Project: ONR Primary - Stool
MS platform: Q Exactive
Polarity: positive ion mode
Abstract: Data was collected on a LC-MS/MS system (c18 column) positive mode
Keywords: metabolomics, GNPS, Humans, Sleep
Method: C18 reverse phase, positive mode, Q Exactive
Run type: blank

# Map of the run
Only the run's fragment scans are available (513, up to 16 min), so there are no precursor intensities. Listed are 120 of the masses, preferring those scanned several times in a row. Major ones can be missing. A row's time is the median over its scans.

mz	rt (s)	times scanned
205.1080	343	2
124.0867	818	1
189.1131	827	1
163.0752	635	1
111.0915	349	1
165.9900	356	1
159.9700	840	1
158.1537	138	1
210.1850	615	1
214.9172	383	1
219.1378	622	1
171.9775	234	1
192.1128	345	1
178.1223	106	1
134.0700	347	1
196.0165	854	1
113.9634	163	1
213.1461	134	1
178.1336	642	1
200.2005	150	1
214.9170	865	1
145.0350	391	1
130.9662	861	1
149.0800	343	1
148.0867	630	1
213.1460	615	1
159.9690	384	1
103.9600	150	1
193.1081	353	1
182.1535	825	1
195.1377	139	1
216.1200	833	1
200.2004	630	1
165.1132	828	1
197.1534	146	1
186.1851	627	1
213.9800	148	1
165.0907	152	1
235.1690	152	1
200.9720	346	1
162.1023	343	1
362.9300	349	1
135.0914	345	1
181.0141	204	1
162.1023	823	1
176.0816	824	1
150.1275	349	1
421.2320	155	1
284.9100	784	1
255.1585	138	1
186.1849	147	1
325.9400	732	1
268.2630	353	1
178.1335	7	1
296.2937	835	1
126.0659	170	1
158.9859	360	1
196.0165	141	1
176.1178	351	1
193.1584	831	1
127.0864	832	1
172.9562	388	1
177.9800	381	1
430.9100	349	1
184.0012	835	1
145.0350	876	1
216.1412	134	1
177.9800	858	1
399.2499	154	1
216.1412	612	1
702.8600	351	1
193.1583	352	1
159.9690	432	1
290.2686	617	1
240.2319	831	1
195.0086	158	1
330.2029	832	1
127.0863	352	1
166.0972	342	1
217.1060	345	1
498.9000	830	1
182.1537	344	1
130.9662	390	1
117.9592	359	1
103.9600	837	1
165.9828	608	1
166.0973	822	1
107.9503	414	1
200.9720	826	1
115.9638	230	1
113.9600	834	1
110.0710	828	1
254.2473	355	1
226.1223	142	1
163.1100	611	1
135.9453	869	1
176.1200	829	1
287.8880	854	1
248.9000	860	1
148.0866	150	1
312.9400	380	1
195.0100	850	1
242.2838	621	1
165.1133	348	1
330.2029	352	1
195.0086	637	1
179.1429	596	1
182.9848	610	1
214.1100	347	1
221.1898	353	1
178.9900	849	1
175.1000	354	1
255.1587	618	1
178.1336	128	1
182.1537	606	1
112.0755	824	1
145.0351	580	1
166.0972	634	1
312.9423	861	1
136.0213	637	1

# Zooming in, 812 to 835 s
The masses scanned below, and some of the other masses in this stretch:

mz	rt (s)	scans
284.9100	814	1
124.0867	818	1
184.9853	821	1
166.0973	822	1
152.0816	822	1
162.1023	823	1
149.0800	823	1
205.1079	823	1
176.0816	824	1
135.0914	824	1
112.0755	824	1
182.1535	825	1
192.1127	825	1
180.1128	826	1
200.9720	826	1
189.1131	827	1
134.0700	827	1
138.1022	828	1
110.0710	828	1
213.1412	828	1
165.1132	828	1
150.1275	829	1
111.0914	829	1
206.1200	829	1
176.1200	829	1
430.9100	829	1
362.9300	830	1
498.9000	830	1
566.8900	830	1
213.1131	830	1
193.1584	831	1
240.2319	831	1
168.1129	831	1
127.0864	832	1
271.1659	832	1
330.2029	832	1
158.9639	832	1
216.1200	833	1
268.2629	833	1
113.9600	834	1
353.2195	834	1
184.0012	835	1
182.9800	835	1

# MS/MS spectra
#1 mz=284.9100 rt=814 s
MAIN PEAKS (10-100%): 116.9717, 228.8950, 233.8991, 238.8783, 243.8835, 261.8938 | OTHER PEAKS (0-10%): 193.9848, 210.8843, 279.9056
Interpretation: Reads as inorganic or metal-containing ion.

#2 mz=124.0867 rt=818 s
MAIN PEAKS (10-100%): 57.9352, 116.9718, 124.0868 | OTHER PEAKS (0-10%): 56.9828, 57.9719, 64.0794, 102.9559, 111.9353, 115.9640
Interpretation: Reads as inorganic or metal-containing ion.

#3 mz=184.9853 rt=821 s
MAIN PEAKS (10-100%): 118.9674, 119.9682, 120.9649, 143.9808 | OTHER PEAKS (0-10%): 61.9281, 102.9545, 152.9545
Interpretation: Reads as inorganic or metal-containing ion.

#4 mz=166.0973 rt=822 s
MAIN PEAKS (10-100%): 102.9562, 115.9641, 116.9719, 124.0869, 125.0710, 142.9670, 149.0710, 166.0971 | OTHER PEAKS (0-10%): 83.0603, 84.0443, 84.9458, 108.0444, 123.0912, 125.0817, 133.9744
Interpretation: Ion formula C8H12N3O+; adduct and structure open.
Fragment ions:
- 166.0971 = C8H12N3O+ precursor
- 149.0710 = C8H9N2O+ (NH3 lost)
- 125.0710 = C6H9N2O+ (C2H3N lost)
- 124.0869 = C6H10N3+ (C2H2O lost)
- 123.0912 = C7H11N2+ (HNCO lost)
- 108.0444 = C6H6NO+ (C2H6N2 lost)
- 84.0443 = C4H6NO+ (C4H6N2 lost)
- 83.0603 = C4H7N2+ (C4H5NO lost)

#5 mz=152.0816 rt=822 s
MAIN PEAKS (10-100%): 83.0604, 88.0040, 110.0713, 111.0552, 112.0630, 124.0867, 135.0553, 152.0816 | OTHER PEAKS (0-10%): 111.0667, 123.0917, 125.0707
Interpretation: Ion formula C7H10N3O+; adduct and structure open.
Fragment ions:
- 152.0816 = C7H10N3O+ precursor
- 135.0553 = C7H7N2O+ (NH3 lost)
- 125.0707 = C6H9N2O+ (HCN lost)
- 124.0867 = C6H10N3+ (CO lost)
- 111.0552 = C5H7N2O+ (C2H3N lost)
- 110.0713 = C5H8N3+ (C2H2O lost)
- 83.0604 = C4H7N2+ (C3H3NO lost)

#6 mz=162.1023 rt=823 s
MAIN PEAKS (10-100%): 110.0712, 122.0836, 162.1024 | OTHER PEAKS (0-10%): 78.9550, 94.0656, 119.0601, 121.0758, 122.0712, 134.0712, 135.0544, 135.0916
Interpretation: Ion formula C9H12N3+; adduct and structure open.
Fragment ions:
- 162.1024 = C9H12N3+ precursor
- 135.0916 = C8H11N2+ (HCN lost)
- 134.0712 = C7H8N3+ (C2H4 lost)
- 122.0836 = C7H10N2+•
- 122.0712 = C6H8N3+ (C3H4 lost)
- 121.0758 = C7H9N2+ (C2H3N lost)
- 119.0601 = C7H7N2+ (C2H5N lost)
- 110.0712 = C5H8N3+ (C4H4 lost)
- 94.0656 = C6H8N+ (C3H4N2 lost)

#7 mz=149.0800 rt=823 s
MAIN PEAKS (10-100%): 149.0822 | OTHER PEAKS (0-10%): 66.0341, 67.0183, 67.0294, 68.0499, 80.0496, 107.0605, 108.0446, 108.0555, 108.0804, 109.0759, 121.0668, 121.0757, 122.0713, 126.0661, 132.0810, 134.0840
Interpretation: Not annotated.

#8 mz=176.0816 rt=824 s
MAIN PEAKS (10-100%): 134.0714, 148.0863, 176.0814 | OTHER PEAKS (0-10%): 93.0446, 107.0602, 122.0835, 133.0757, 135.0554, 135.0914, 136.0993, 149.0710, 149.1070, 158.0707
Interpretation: Ion formula C9H10N3O+; adduct and structure open.
Fragment ions:
- 176.0814 = C9H10N3O+ precursor
- 158.0707 = C9H8N3+ (H2O lost)
- 149.0710 = C8H9N2O+ (HCN lost)
- 148.0863 = C8H10N3+ (CO lost)
- 135.0554 = C7H7N2O+ (C2H3N lost)
- 134.0714 = C7H8N3+ (C2H2O lost)
- 133.0757 = C8H9N2+ (HNCO lost)
- 122.0835 = C7H10N2+•
- 107.0602 = C6H7N2+ (C3H3NO lost)
- 93.0446 = C5H5N2+ (C4H5NO lost)

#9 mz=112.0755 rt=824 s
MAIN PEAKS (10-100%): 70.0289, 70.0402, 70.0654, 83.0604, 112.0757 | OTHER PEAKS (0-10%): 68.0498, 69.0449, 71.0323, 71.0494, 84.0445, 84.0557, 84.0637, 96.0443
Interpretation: Likely formula C6H9NO ([M+H]+, ion C6H10NO+).
Fragment ions:
- 112.0757 = C6H10NO+ precursor
- 96.0443 = C5H6NO+ (CH4 lost)
- 84.0445 = C4H6NO+ (C2H4 lost)
- 71.0494 = C4H7O+ (C2H3N lost)
- 70.0654 = C4H8N+ (C2H2O lost)
- 70.0289 = C3H4NO+ (C3H6 lost)
- 68.0498 = C4H6N+ (C2H4O lost)
Ranked candidates for C6H9NO [M+H]+:
- N-Vinyl-2-pyrrolidone, C=CN1CCCC1=O (0.04)
- 2-methyl-3,5-dihydro-2H-pyridin-4-one, CC1CC(=O)CC=N1 (0.04)
- Cc1nc(C)c(C)o1 (0.04)
- 4-[(E)-prop-1-enyl]azetidin-2-one, CC=CC1CC(=O)N1 (0.03)
- not listed (0.85)

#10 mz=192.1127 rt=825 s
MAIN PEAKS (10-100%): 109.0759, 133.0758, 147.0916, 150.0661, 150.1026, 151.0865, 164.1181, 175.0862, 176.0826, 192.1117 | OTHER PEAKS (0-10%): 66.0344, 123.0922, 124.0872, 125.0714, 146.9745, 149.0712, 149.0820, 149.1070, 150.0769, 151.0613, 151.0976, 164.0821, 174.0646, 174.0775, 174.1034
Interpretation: Ion formula C10H14N3O+; adduct and structure open.
Fragment ions:
- 192.1117 = C10H14N3O+ precursor
- 176.0826 = C9H10N3O+ (CH4 lost)
- 175.0862 = C10H11N2O+ (NH3 lost)
- 174.1034 = C10H12N3+ (H2O lost)
- 164.1181 = C9H14N3+ (CO lost)
- 164.0821 = C8H10N3O+ (C2H4 lost)
- 151.0865 = C8H11N2O+ (C2H3N lost)
- 150.1026 = C8H12N3+ (C2H2O lost)
- 150.0661 = C7H8N3O+ (C3H6 lost)
- 149.1070 = C9H13N2+ (HNCO lost)
- 149.0712 = C8H9N2O+ (C2H5N lost)
- 147.0916 = C9H11N2+ (CH3NO lost)
- 133.0758 = C8H9N2+ (C2H5NO lost)
- 125.0714 = C6H9N2O+ (C4H5N lost)
- 124.0872 = C6H10N3+ (C4H4O lost)
- 123.0922 = C7H11N2+ (C3H3NO lost)
- 109.0759 = C6H9N2+ (C4H5NO lost)
- 66.0344 = C4H4N+

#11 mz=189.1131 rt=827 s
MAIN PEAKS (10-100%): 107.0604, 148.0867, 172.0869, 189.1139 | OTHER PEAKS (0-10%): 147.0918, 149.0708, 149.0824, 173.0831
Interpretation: Ion formula C10H13N4+; adduct and structure open.
Fragment ions:
- 189.1139 = C10H13N4+ precursor
- 173.0831 = C9H9N4+ (CH4 lost)
- 172.0869 = C10H10N3+ (NH3 lost)
- 149.0824 = C7H9N4+ (C3H4 lost)
- 148.0867 = C8H10N3+ (C2H3N lost)
- 147.0918 = C9H11N2+ (CH2N2 lost)
- 107.0604 = C6H7N2+ (C4H6N2 lost)

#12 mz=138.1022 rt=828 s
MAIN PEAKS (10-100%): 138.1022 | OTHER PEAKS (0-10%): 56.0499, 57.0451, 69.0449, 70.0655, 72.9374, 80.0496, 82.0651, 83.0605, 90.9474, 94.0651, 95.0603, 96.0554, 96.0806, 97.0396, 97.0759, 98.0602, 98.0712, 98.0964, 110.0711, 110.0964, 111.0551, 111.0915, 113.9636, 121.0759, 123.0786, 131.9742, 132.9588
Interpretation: Ion formula C7H12N3+; adduct and structure open.
Fragment ions:
- 138.1022 = C7H12N3+ precursor
- 121.0759 = C7H9N2+ (NH3 lost)
- 111.0915 = C6H11N2+ (HCN lost)
- 110.0711 = C5H8N3+ (C2H4 lost)
- 98.0964 = C6H12N+ (CN2 lost)
- 98.0712 = C4H8N3+ (C3H4 lost)
- 97.0759 = C5H9N2+ (C2H3N lost)
- 96.0806 = C6H10N+ (CH2N2 lost)
- 96.0554 = C4H6N3+ (C3H6 lost)
- 95.0603 = C5H7N2+ (C2H5N lost)
- 94.0651 = C6H8N+ (CH4N2 lost)
- 83.0605 = C4H7N2+ (C3H5N lost)
- 82.0651 = C5H8N+ (C2H4N2 lost)
- 80.0496 = C5H6N+ (C2H6N2 lost)
- 70.0655 = C4H8N+ (C3H4N2 lost)
- 69.0449 = C3H5N2+ (C4H7N lost)
- 57.0451 = C2H5N2+ (C5H7N lost)
- 56.0499 = C3H6N+ (C4H6N2 lost)

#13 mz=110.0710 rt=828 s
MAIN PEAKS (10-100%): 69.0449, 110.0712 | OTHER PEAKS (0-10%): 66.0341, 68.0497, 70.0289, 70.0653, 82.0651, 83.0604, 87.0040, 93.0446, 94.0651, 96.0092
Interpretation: Ion formula C5H8N3+; adduct and structure open.
Fragment ions:
- 110.0712 = C5H8N3+ precursor
- 93.0446 = C5H5N2+ (NH3 lost)
- 83.0604 = C4H7N2+ (HCN lost)
- 70.0653 = C4H8N+ (CN2 lost)
- 69.0449 = C3H5N2+ (C2H3N lost)
- 68.0497 = C4H6N+ (CH2N2 lost)
- 66.0341 = C4H4N+ (CH4N2 lost)

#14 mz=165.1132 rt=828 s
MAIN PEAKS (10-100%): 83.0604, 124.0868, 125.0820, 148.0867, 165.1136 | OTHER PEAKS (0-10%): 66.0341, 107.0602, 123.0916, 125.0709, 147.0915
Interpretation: Ion formula C8H13N4+; adduct and structure open.
Fragment ions:
- 165.1136 = C8H13N4+ precursor
- 148.0867 = C8H10N3+ (NH3 lost)
- 125.0820 = C5H9N4+ (C3H4 lost)
- 124.0868 = C6H10N3+ (C2H3N lost)
- 123.0916 = C7H11N2+ (CH2N2 lost)
- 107.0602 = C6H7N2+ (C2H6N2 lost)
- 83.0604 = C4H7N2+ (C4H6N2 lost)
- 66.0341 = C4H4N+ (C4H9N3 lost)

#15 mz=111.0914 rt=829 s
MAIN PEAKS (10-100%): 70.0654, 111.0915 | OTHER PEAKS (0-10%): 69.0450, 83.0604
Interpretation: Ion formula C6H11N2+; adduct and structure open.
Fragment ions:
- 111.0915 = C6H11N2+ precursor
- 83.0604 = C4H7N2+ (C2H4 lost)
- 70.0654 = C4H8N+ (C2H3N lost)
- 69.0450 = C3H5N2+ (C3H6 lost)

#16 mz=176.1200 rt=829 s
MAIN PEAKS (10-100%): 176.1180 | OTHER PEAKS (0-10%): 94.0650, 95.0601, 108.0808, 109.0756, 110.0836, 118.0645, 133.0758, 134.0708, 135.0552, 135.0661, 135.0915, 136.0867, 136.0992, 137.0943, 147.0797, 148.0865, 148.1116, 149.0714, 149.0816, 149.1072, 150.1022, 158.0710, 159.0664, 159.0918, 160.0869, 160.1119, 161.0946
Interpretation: Ion formula C10H14N3+; adduct and structure open.
Fragment ions:
- 176.1180 = C10H14N3+ precursor
- 161.0946 = C9H11N3+•
- 160.0869 = C9H10N3+ (CH4 lost)
- 159.0918 = C10H11N2+ (NH3 lost)
- 150.1022 = C8H12N3+ (C2H2 lost)
- 149.1072 = C9H13N2+ (HCN lost)
- 148.0865 = C8H10N3+ (C2H4 lost)
- 147.0797 = C8H9N3+•
- 137.0943 = C7H11N3+•
- 136.0992 = C8H12N2+•
- 136.0867 = C7H10N3+ (C3H4 lost)
- 135.0915 = C8H11N2+ (C2H3N lost)
- 134.0708 = C7H8N3+ (C3H6 lost)
- 133.0758 = C8H9N2+ (C2H5N lost)
- 118.0645 = C8H8N+ (C2H6N2 lost)
- 109.0756 = C6H9N2+ (C4H5N lost)
- 108.0808 = C7H10N+ (C3H4N2 lost)
- 95.0601 = C5H7N2+ (C5H7N lost)
- 94.0650 = C6H8N+ (C4H6N2 lost)

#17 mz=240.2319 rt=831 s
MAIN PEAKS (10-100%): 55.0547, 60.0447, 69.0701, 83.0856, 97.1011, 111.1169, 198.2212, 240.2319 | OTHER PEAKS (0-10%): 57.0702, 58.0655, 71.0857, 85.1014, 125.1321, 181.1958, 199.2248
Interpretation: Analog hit: N-(10-hydroxy-10-methylundecyl)acetamide | CC(=O)NCCCCCCCCCC(C)(C)O | [M+H-H2O]+ | delta +14.0157 | +CH2. Ion formula C15H30NO+. Most simply one more CH2 (methylated form or homolog), position undetermined. The formula is firmer than the structure.
Fragment ions:
- 240.2319 = C15H30NO+ precursor
- 198.2212 = C13H28N+ (C2H2O lost)
- 125.1321 = C9H17+
- 111.1169 = C8H15+
- 97.1011 = C7H13+
- 85.1014 = C6H13+
- 83.0856 = C6H11+
- 71.0857 = C5H11+
- 69.0701 = C5H9+
- 60.0447 = C2H6NO+
- 57.0702 = C4H9+
- 55.0547 = C4H7+

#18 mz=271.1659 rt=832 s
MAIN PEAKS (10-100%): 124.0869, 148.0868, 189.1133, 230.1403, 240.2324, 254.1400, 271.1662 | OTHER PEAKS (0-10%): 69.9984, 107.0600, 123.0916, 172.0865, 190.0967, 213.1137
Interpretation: Best ion formula, uncertain: C14H19N6+.
Fragment ions:
- 271.1662 = C14H19N6+ precursor
- 254.1400 = C14H16N5+ (NH3 lost)
- 230.1403 = C12H16N5+ (C2H3N lost)
- 213.1137 = C12H13N4+ (C2H6N2 lost)
- 189.1133 = C10H13N4+ (C4H6N2 lost)
- 172.0865 = C10H10N3+ (C4H9N3 lost)
- 148.0868 = C8H10N3+
- 124.0869 = C6H10N3+
- 123.0916 = C7H11N2+
- 107.0600 = C6H7N2+

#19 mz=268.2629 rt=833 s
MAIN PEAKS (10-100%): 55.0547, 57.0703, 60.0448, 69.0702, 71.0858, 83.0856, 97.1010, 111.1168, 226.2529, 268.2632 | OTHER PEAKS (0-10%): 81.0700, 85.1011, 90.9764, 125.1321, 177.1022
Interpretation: Best ion formula, uncertain: C17H34NO+.
Fragment ions:
- 268.2632 = C17H34NO+ precursor
- 226.2529 = C15H32N+ (C2H2O lost)
- 125.1321 = C9H17+
- 111.1168 = C8H15+
- 97.1010 = C7H13+
- 85.1011 = C6H13+
- 83.0856 = C6H11+
- 81.0700 = C6H9+
- 71.0858 = C5H11+
- 69.0702 = C5H9+
- 60.0448 = C2H6NO+
- 57.0703 = C4H9+
- 55.0547 = C4H7+

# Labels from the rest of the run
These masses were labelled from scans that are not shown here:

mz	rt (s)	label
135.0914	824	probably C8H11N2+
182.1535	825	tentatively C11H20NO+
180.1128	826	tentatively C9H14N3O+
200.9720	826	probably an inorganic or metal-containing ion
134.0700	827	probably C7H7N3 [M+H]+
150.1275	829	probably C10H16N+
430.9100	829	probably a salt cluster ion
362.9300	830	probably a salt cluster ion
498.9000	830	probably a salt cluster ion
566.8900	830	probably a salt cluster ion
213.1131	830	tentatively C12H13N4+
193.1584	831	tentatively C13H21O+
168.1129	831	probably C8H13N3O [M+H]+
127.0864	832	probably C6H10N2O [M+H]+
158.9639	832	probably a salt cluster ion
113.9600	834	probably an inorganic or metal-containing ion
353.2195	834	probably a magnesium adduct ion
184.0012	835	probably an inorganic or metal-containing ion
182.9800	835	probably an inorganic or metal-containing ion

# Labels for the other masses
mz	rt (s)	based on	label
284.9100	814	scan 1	probably an inorganic or metal-containing ion
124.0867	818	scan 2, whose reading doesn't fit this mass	not assigned
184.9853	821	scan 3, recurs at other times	probably an inorganic or metal-containing ion (perhaps background, or a peak's tail)
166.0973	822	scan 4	C8H12N3O+
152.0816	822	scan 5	C7H10N3O+
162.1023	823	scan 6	C9H12N3+
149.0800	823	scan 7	not assigned
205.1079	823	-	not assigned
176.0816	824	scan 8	C9H10N3O+
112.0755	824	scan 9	probably C6H9NO [M+H]+
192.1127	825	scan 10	C10H14N3O+
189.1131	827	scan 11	C10H13N4+
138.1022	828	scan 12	C7H12N3+
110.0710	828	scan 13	C5H8N3+
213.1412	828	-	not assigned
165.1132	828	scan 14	C8H13N4+
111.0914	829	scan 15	C6H11N2+
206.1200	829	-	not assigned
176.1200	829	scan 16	C10H14N3+
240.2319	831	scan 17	C15H30NO+
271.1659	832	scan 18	tentatively C14H19N6+
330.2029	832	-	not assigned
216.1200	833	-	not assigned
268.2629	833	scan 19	tentatively C17H34NO+